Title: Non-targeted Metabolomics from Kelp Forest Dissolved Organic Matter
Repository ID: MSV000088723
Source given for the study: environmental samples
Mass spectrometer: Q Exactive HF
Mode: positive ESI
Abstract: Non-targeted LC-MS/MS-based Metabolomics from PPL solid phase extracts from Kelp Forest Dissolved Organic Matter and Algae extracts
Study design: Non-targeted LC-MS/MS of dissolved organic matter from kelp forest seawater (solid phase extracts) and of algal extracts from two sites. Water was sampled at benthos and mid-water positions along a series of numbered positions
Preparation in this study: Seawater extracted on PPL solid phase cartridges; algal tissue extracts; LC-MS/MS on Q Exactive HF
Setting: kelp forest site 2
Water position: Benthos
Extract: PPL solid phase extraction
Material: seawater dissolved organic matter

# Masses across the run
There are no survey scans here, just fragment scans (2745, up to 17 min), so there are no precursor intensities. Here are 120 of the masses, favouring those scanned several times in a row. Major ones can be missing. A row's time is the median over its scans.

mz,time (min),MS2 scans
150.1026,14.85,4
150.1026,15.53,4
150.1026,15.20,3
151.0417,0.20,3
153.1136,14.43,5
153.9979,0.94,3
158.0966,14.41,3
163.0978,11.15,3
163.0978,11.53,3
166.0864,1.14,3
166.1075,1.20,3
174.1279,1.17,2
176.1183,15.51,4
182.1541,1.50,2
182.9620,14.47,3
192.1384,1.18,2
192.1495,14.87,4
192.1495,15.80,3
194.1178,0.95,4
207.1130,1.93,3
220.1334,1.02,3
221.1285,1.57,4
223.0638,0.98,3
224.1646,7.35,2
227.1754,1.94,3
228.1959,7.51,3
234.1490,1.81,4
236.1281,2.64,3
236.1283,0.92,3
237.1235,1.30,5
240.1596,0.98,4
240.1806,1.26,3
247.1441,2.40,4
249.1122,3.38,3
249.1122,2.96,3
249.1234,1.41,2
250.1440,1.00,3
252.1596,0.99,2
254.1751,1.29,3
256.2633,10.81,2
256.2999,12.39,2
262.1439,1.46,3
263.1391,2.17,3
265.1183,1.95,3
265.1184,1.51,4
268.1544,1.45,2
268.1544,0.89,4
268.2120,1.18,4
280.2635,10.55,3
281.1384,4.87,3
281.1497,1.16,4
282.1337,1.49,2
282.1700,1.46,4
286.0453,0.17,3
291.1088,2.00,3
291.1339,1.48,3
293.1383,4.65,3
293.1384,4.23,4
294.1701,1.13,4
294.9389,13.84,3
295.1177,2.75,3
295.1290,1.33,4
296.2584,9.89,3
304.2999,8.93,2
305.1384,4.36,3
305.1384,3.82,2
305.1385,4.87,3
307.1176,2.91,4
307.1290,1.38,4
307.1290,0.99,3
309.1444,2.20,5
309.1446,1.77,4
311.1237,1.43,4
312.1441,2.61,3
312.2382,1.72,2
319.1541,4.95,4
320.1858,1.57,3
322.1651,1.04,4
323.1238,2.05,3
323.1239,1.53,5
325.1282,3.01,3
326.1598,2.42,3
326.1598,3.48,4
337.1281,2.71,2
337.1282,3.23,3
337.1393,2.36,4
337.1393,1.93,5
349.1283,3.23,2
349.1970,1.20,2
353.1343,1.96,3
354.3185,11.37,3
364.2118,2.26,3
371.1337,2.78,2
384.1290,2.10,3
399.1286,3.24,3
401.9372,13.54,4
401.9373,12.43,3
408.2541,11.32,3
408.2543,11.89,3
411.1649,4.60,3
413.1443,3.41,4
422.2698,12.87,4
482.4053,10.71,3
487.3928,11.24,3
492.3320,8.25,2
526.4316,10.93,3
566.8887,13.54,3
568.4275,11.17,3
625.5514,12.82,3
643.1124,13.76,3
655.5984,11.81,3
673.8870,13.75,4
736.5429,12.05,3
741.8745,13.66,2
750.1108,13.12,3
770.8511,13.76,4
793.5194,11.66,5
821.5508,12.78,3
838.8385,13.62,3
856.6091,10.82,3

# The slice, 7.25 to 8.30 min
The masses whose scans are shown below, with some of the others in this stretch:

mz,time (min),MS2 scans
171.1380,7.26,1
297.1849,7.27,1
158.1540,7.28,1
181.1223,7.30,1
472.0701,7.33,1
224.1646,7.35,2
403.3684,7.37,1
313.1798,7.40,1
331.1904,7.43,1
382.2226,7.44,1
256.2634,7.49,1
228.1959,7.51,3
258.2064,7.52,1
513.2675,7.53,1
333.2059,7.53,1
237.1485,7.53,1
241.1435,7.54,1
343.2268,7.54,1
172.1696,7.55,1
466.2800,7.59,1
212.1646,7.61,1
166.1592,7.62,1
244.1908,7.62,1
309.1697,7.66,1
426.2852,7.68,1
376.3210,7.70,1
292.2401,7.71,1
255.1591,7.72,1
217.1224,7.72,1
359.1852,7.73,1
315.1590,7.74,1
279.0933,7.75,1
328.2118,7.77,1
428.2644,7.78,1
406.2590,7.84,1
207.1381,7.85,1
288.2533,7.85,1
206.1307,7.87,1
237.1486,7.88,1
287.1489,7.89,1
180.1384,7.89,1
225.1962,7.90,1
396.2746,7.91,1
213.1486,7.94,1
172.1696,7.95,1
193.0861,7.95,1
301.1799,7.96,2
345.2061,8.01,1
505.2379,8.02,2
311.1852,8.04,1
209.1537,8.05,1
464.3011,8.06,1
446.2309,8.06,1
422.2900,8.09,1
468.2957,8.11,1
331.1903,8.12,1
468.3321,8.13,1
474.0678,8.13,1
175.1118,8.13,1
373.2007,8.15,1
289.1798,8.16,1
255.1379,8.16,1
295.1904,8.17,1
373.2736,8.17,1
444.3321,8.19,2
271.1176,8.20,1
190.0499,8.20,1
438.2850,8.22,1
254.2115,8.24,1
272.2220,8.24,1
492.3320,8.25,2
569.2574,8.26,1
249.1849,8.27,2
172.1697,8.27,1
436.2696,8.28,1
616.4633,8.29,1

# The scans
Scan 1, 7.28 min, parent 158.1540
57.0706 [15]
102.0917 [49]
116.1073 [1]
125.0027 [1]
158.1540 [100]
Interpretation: Ion C9H20NO+, likely [M+H]+ of C9H19NO; structure open. (p = 0.98).
Peak assignments:
- 57.0706 = C4H9+
- 102.0917 = C5H12NO+
- 158.1540 = precursor

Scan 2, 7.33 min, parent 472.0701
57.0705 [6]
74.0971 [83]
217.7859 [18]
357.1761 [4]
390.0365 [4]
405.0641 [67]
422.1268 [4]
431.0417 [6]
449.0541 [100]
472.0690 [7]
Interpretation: By mass alone: 74.0971 C4H12N+, 57.0705 C4H9+.

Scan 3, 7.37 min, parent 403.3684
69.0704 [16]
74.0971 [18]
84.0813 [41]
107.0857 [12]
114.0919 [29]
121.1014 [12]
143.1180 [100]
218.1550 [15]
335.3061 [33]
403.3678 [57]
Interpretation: Ion C26H47N2O+, likely [M+H]+ of C26H46N2O; structure open. (p = 0.83).
Peak assignments:
- 69.0704 = C5H9+
- 74.0971 = C4H12N+
- 84.0813 = C5H10N+
- 107.0857 = C8H11+
- 114.0919 = C6H12NO+
- 121.1014 = C9H13+
- 143.1180 = C7H15N2O+
- 218.1550 = C14H20NO+
- 335.3061 = C21H39N2O+
- 403.3678 = precursor

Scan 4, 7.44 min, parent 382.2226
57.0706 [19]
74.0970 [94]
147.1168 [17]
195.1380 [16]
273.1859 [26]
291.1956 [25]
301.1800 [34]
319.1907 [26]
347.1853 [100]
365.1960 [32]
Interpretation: Ion formula C20H32NO6+; adduct and structure open. (p = 1.00).
Peak assignments:
- 57.0706 = C4H9+
- 147.1168 = C11H15+
- 195.1380 = C12H19O2+
- 273.1859 = C18H25O2+
- 291.1956 = C18H27O3+
- 301.1800 = C19H25O3+
- 319.1907 = C19H27O4+

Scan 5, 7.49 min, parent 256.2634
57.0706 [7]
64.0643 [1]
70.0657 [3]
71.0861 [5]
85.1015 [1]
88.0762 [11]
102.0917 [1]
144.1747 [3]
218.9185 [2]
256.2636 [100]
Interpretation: Ion C16H34NO+, likely [M+H]+ of C16H33NO; structure open. (p = 0.93).
Peak assignments:
- 57.0706 = C4H9+
- 70.0657 = C4H8N+
- 71.0861 = C5H11+
- 85.1015 = C6H13+
- 88.0762 = C4H10NO+
- 102.0917 = C5H12NO+
- 144.1747 = C9H22N+
- 256.2636 = precursor
Candidates for C16H33NO [M+H]+, with the chance of each:
- 4-Dodecylmorpholine, CCCCCCCCCCCCN1CCOCC1 24%
- not listed 76%

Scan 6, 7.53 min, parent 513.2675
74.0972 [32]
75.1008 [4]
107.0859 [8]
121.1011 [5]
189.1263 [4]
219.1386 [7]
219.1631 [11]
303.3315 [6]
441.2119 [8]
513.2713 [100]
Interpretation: By mass alone: 121.1011 C9H13+, 107.0859 C8H11+.

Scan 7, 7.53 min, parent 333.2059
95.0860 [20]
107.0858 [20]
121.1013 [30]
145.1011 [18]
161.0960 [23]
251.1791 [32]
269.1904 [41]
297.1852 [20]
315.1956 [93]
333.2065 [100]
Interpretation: Ion C20H29O4+, likely [M+H]+ of C20H28O4; structure open. (p = 0.84).
Peak assignments:
- 95.0860 = C7H11+
- 107.0858 = C8H11+
- 121.1013 = C9H13+
- 145.1011 = C11H13+
- 161.0960 = C11H13O+
- 269.1904 = C19H25O+
- 297.1852 = C20H25O2+
- 315.1956 = C20H27O3+
- 333.2065 = precursor
Candidates for C20H28O4 [M+H]+, with the chance of each:
- CC(C)(O)c1ccc2c(c1)C(O)CC1C(C)(C(=O)O)CCCC21C 20%
- C=CC1(C)CCC2=C(C(=O)CC3C(C)(C(=O)O)CCCC23C)C1O 7%
- 9-Hydroxy-15-oxokaur-16-en-19-oic acid, C=C1C(=O)C23CCC4C(C)(C(=O)O)CCCC4(C)C2(O)CCC1C3 6%
- C=C1C(=O)C23CCC4C(C)(C(=O)O)CCCC4(C)C2C(O)CC1C3 5%
- not listed 62%

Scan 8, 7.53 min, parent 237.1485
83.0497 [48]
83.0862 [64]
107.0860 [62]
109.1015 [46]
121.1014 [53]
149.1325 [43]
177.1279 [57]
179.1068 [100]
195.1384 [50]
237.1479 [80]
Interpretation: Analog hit: Dihydroartemisinin | CC1CCC2C(C)C(O)OC3OC4(C)CCC1C32OO4 | [M+H-2H2O]+ | delta -12.0000 | -C. 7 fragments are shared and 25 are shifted. Ion formula C14H21O3+. The formula is firmer than the structure.
Peak assignments:
- 83.0497 = C5H7O+
- 83.0862 = C6H11+
- 107.0860 = C8H11+
- 109.1015 = C8H13+
- 121.1014 = C9H13+
- 149.1325 = C11H17+
- 177.1279 = C12H17O+
- 179.1068 = C11H15O2+
- 237.1479 = precursor

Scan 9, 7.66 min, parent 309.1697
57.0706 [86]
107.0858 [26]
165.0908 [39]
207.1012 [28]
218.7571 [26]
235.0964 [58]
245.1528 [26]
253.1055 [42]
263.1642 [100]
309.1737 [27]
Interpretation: Ion C17H25O5+, likely [M+H]+ of C17H24O5; structure open. (p = 0.80).
Peak assignments:
- 57.0706 = C4H9+
- 107.0858 = C8H11+
- 165.0908 = C10H13O2+
- 235.0964 = C13H15O4+
- 263.1642 = C16H23O3+
- 309.1737 = precursor

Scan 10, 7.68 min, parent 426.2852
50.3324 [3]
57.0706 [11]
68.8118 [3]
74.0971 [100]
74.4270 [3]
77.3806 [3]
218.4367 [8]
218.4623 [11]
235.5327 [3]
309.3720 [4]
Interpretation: Ion formula probably C23H40NO6+. (p = 0.79).
Peak assignments:
- 57.0706 = C4H9+
- 74.0971 = C4H12N+

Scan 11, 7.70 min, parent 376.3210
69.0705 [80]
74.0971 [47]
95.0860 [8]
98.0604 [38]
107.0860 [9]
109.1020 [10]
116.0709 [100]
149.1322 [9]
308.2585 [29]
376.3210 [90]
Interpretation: Ion C24H42NO2+, likely [M+H]+ of C24H41NO2; structure open. (p = 0.77).
Peak assignments:
- 69.0705 = C5H9+
- 74.0971 = C4H12N+
- 95.0860 = C7H11+
- 98.0604 = C5H8NO+
- 107.0860 = C8H11+
- 109.1020 = C8H13+
- 116.0709 = C5H10NO2+
- 149.1322 = C11H17+
- 308.2585 = C19H34NO2+
- 376.3210 = precursor

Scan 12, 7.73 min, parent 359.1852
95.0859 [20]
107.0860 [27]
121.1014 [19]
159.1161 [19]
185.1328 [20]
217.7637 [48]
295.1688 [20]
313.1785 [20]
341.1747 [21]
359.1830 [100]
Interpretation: Precursor loses H2O to 341.1747. By mass alone: 121.1014 C9H13+, 107.0860 C8H11+, 95.0859 C7H11+.

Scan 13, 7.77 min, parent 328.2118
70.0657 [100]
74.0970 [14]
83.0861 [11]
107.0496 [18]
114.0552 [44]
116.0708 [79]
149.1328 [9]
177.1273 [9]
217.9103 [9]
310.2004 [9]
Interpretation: Ion formula C17H30NO5+; adduct and structure open. (p = 1.00). Likely class: Carboxylic acids and derivatives.
Peak assignments:
- 70.0657 = C4H8N+
- 74.0970 = C4H12N+
- 83.0861 = C6H11+
- 107.0496 = C7H7O+
- 114.0552 = C5H8NO2+
- 116.0708 = C5H10NO2+
- 149.1328 = C11H17+
- 177.1273 = C12H17O+

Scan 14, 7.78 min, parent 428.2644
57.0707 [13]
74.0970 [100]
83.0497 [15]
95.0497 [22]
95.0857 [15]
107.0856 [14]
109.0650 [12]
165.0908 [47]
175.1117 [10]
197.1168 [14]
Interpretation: Ion formula C22H38NO7+; adduct and structure open. (p = 0.97).
Peak assignments:
- 57.0707 = C4H9+
- 74.0970 = C4H12N+
- 83.0497 = C5H7O+
- 95.0497 = C6H7O+
- 95.0857 = C7H11+
- 107.0856 = C8H11+
- 109.0650 = C7H9O+
- 165.0908 = C10H13O2+
- 175.1117 = C12H15O+

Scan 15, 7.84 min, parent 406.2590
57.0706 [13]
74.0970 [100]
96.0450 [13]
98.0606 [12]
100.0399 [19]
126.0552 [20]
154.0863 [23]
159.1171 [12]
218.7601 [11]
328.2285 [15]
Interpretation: Ion formula C23H36NO5+; adduct and structure open. (p = 0.98).
Peak assignments:
- 57.0706 = C4H9+
- 74.0970 = C4H12N+
- 96.0450 = C5H6NO+
- 98.0606 = C5H8NO+
- 100.0399 = C4H6NO2+
- 126.0552 = C6H8NO2+
- 154.0863 = C8H12NO2+
- 159.1171 = C12H15+
- 328.2285 = C21H30NO2+

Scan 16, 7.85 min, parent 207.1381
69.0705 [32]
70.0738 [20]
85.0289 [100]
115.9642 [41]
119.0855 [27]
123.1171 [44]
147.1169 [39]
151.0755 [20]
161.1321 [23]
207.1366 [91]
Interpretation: Precursor loses CH2O2 to 161.1321, C4H8 to 151.0755, C2H4O2 to 147.1169. By mass alone: 147.1169 C11H15+, 123.1171 C9H15+, 119.0855 C9H11+, 85.0289 C4H5O2+, 69.0705 C5H9+.

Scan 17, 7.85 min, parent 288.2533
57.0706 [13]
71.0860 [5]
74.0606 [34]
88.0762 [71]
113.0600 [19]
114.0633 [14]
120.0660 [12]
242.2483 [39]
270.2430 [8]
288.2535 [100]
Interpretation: Ion C16H34NO3+, likely [M+H]+ of C16H33NO3; structure open. (p = 0.93). Likely class: Carboxylic acids and derivatives.
Peak assignments:
- 57.0706 = C4H9+
- 71.0860 = C5H11+
- 74.0606 = C3H8NO+
- 88.0762 = C4H10NO+
- 113.0600 = C6H9O2+
- 120.0660 = C4H10NO3+
- 242.2483 = C15H32NO+
- 270.2430 = C16H32NO2+
- 288.2535 = precursor
Candidates for C16H33NO3 [M+H]+, with the chance of each:
- 2-[dodecyl(2-hydroxyethyl)amino]acetic acid, CCCCCCCCCCCCN(CCO)CC(=O)O 25%
- not listed 75%

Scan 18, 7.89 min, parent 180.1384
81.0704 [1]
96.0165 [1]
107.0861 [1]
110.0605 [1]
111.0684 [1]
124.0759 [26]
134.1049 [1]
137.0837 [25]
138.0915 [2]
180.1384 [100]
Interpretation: Ion formula C11H18NO+; adduct and structure open. (p = 1.00).
Peak assignments:
- 110.0605 = C6H8NO+
- 124.0759 = C7H10NO+
- 137.0837 = C8H11NO+•
- 138.0915 = C8H12NO+
- 180.1384 = precursor

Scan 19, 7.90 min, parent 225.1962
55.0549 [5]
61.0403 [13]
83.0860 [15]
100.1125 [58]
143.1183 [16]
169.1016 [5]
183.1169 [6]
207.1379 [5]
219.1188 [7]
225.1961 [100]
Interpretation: C13H24N2O, seen as [M+H]+; assigned to Dicyclohexylurea, O=C(NC1CCCCC1)NC1CCCCC1. (p = 1.00).
Peak assignments:
- 55.0549 = C4H7+
- 83.0860 = C6H11+
- 100.1125 = C6H14N+
- 143.1183 = C7H15N2O+
- 225.1961 = precursor
Candidates for C13H24N2O [M+H]+, with the chance of each:
- Dicyclohexylurea, O=C(NC1CCCCC1)NC1CCCCC1 100%
- not listed 0%

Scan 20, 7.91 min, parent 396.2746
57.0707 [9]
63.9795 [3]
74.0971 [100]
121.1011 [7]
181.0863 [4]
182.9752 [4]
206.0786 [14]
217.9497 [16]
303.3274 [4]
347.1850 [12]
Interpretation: Ion formula probably C22H38NO5+. This ion alone may not settle the call. (p = 0.51).
Peak assignments:
- 57.0707 = C4H9+
- 74.0971 = C4H12N+
- 121.1011 = C9H13+
- 181.0863 = C10H13O3+

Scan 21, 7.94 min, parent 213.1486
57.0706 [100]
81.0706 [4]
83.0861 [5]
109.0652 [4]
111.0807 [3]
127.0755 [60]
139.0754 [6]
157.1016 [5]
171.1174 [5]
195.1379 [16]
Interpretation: Ion C12H21O3+, likely [M+H]+ of C12H20O3; structure open. (p = 0.87).
Peak assignments:
- 57.0706 = C4H9+
- 83.0861 = C6H11+
- 127.0755 = C7H11O2+
- 139.0754 = C8H11O2+
- 195.1379 = C12H19O2+

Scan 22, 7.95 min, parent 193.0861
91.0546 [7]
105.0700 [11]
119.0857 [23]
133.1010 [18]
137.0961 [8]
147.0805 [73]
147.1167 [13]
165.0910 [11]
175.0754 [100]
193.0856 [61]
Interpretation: Ion C11H13O3+, likely [M+H]+ of C11H12O3; structure open. (p = 0.81).
Peak assignments:
- 91.0546 = C7H7+
- 105.0700 = C8H9+
- 119.0857 = C9H11+
- 137.0961 = C9H13O+
- 147.0805 = C10H11O+
- 165.0910 = C10H13O2+
- 175.0754 = C11H11O2+
- 193.0856 = precursor

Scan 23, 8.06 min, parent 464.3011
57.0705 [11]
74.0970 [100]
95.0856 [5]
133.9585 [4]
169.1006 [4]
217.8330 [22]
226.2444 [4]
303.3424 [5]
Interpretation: By mass alone: 95.0856 C7H11+, 74.0970 C4H12N+. Formula candidates: C26H42NO6+ 0.29.

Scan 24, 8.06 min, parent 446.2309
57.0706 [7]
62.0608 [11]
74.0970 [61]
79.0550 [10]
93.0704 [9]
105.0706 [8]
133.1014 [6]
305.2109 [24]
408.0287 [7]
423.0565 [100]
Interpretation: By mass alone: 133.1014 C10H13+, 105.0706 C8H9+, 93.0704 C7H9+, 74.0970 C4H12N+.

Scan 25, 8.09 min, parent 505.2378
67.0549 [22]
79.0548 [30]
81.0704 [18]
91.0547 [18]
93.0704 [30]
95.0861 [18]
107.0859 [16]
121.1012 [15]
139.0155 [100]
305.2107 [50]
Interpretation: By mass alone: 121.1012 C9H13+, 107.0859 C8H11+, 95.0861 C7H11+, 93.0704 C7H9+, 91.0547 C7H7+, 81.0704 C6H9+, 79.0548 C6H7+, 67.0549 C5H7+. Often a marker: 91.0547 (benzyl or tropylium); isomers are possible.

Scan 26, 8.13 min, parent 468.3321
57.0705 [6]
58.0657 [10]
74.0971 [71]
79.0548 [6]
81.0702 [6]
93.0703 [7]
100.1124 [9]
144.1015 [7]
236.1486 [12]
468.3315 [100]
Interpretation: LDGTS 16:3, C26H45NO6, [M+H]+; lyso-DGTS or lyso-DGTA betaine lipid by its class-specific fragments.
Peak assignments:
- 57.0705 = C4H9+
- 58.0657 = C3H8N+
- 74.0971 = C4H12N+
- 79.0548 = C6H7+
- 81.0702 = C6H9+
- 93.0703 = C7H9+
- 100.1124 = C6H14N+
- 144.1015 = C7H14NO2+
- 468.3315 = precursor

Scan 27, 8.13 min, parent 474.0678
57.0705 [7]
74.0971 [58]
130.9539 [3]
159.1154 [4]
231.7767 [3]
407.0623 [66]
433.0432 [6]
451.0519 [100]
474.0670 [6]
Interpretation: By mass alone: 74.0971 C4H12N+, 57.0705 C4H9+.

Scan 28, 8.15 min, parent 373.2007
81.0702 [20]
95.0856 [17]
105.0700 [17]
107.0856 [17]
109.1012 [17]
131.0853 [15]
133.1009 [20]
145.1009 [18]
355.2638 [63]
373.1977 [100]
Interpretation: By mass alone: 109.1012 C8H13+, 107.0856 C8H11+, 105.0700 C8H9+, 95.0856 C7H11+, 81.0702 C6H9+.

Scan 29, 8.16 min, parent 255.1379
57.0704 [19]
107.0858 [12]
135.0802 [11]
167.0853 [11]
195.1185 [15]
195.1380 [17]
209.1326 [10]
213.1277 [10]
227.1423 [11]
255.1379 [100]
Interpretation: Ion formula C17H19O2+; adduct and structure open. (p = 0.98).
Peak assignments:
- 57.0704 = C4H9+
- 107.0858 = C8H11+
- 135.0802 = C9H11O+
- 167.0853 = C13H11+
- 209.1326 = C16H17+
- 213.1277 = C15H17O+
- 255.1379 = precursor

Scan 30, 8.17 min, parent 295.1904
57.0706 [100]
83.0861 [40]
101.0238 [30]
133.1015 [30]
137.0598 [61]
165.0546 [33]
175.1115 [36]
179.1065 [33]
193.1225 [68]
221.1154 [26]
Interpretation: Ion formula C17H27O4+; adduct and structure open. (p = 0.99).
Peak assignments:
- 57.0706 = C4H9+
- 83.0861 = C6H11+
- 101.0238 = C4H5O3+
- 133.1015 = C10H13+
- 137.0598 = C8H9O2+
- 165.0546 = C9H9O3+
- 175.1115 = C12H15O+
- 179.1065 = C11H15O2+
- 193.1225 = C12H17O2+

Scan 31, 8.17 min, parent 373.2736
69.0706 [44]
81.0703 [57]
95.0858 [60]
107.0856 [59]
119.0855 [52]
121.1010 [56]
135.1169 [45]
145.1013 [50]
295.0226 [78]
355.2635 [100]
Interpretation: Ion formula C24H37O3+; adduct and structure open. (p = 0.99).
Peak assignments:
- 69.0706 = C5H9+
- 81.0703 = C6H9+
- 95.0858 = C7H11+
- 107.0856 = C8H11+
- 119.0855 = C9H11+
- 121.1010 = C9H13+
- 135.1169 = C10H15+
- 145.1013 = C11H13+
- 355.2635 = C24H35O2+

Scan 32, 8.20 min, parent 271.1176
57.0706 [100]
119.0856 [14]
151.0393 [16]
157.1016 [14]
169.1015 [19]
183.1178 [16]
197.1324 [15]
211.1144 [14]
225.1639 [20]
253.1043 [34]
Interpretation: Ion formula probably C13H19O6+. (p = 0.82).
Peak assignments:
- 57.0706 = C4H9+
- 119.0856 = C9H11+
- 151.0393 = C8H7O3+
- 157.1016 = C12H13+

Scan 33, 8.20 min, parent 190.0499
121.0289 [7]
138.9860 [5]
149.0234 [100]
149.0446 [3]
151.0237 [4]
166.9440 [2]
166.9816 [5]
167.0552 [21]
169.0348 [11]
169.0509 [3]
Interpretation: Ion formula probably C10H8NO3+. (p = 0.52).
Peak assignments:
- 121.0289 = C7H5O2+
- 149.0234 = C8H5O3+

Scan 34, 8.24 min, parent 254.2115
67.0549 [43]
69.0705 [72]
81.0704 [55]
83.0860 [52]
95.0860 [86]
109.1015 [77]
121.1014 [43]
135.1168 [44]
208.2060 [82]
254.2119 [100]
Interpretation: Ion formula C15H28NO2+; adduct and structure open. (p = 0.99).
Peak assignments:
- 67.0549 = C5H7+
- 69.0705 = C5H9+
- 81.0704 = C6H9+
- 83.0860 = C6H11+
- 95.0860 = C7H11+
- 109.1015 = C8H13+
- 121.1014 = C9H13+
- 135.1168 = C10H15+
- 208.2060 = C14H26N+
- 254.2119 = precursor

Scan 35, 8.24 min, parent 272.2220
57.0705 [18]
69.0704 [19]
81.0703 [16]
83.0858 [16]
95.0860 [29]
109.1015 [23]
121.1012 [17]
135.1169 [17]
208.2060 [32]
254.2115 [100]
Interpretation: Ion C15H30NO3+, likely [M+H]+ of C15H29NO3; structure open. (p = 0.94).
Peak assignments:
- 57.0705 = C4H9+
- 69.0704 = C5H9+
- 81.0703 = C6H9+
- 83.0858 = C6H11+
- 95.0860 = C7H11+
- 109.1015 = C8H13+
- 121.1012 = C9H13+
- 135.1169 = C10H15+
- 208.2060 = C14H26N+
- 254.2115 = C15H28NO2+
Candidates for C15H29NO3 [M+H]+, with the chance of each:
- 15-amino-15-oxopentadecanoic acid, NC(=O)CCCCCCCCCCCCCC(=O)O (in silico) 16%
- not listed 84%

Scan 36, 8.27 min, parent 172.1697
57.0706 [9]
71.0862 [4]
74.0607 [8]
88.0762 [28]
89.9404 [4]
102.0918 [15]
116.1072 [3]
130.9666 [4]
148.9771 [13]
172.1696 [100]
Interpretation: Ion C10H22NO+, likely [M+H]+ of C10H21NO; structure open. (p = 1.00). Likely class: Fatty Acyls.
Peak assignments:
- 57.0706 = C4H9+
- 71.0862 = C5H11+
- 74.0607 = C3H8NO+
- 88.0762 = C4H10NO+
- 102.0918 = C5H12NO+
- 116.1072 = C6H14NO+
- 172.1696 = precursor
Candidates for C10H21NO [M+H]+, with the chance of each:
- Decanamide, CCCCCCCCCC(N)=O 49%
- not listed 51%

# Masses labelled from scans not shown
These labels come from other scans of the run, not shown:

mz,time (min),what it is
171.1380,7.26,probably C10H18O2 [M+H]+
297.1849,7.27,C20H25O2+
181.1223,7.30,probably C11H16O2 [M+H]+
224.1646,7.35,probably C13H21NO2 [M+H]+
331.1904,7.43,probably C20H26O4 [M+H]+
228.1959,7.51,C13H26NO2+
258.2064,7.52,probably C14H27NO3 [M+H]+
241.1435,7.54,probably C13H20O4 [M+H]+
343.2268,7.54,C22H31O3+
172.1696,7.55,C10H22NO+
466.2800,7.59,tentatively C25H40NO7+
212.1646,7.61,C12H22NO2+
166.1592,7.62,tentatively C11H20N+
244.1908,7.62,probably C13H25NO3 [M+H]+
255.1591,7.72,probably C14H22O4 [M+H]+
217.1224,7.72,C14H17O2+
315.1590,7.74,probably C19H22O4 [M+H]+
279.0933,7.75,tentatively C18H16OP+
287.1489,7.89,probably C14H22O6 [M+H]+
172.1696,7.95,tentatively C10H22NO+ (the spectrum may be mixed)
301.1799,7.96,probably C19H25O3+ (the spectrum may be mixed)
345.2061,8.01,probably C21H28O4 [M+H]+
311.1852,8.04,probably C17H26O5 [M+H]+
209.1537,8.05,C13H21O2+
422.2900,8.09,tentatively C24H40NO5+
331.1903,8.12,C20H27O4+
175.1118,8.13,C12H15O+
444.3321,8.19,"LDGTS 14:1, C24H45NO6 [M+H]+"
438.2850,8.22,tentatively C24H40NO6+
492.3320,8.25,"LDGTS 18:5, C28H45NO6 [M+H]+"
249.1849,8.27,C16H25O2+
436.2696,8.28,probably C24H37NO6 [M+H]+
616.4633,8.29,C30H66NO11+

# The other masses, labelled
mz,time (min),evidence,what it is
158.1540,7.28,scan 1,probably C9H19NO [M+H]+
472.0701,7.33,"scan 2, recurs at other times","no label (perhaps background, or a peak's tail)"
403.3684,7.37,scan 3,probably C26H46N2O [M+H]+
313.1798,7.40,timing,probably [M+H-H2O]+ of the molecule that gives 331.1904 (C20H26O4)
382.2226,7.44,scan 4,C20H32NO6+
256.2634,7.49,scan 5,probably C16H33NO [M+H]+
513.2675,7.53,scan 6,no label
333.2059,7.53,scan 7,probably C20H28O4 [M+H]+
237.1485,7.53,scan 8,C14H21O3+
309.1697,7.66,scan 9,probably C17H24O5 [M+H]+
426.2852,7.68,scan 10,tentatively C23H40NO6+
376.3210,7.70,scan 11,probably C24H41NO2 [M+H]+
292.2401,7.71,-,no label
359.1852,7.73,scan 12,no label
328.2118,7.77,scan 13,C17H30NO5+
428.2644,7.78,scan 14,C22H38NO7+
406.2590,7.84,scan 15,C23H36NO5+
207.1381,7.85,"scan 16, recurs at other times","no label (perhaps background, or a peak's tail)"
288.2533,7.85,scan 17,probably C16H33NO3 [M+H]+
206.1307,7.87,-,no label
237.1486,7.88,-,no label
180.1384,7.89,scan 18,C11H18NO+
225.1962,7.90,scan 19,"Dicyclohexylurea, C13H24N2O [M+H]+, usually a lab contaminant"
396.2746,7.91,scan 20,tentatively C22H38NO5+
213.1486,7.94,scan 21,probably C12H20O3 [M+H]+
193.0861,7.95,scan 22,probably C11H12O3 [M+H]+
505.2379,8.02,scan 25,no label
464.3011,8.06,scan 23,no label
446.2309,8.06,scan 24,no label
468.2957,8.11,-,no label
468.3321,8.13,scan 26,"LDGTS 16:3, C26H45NO6 [M+H]+"
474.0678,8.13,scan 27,no label
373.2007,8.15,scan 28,no label
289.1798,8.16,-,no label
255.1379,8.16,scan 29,C17H19O2+
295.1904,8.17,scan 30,C17H27O4+
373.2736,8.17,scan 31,C24H37O3+
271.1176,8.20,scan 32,tentatively C13H19O6+
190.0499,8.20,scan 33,tentatively C10H8NO3+
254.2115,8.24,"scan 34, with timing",probably [M+H-H2O]+ of the molecule that gives 272.2220 (C15H29NO3)
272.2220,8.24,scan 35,probably C15H29NO3 [M+H]+
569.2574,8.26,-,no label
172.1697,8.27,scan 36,probably C10H21NO [M+H]+

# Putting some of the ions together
- At 7.43 min, 2 masses probably come from one molecule, C20H26O4: 331.1904 [M+H]+ and 313.1798 [M+H-H2O]+.
- At 8.24 min, 2 masses probably come from one molecule, C15H29NO3: 272.2220 [M+H]+ and 254.2115 [M+H-H2O]+.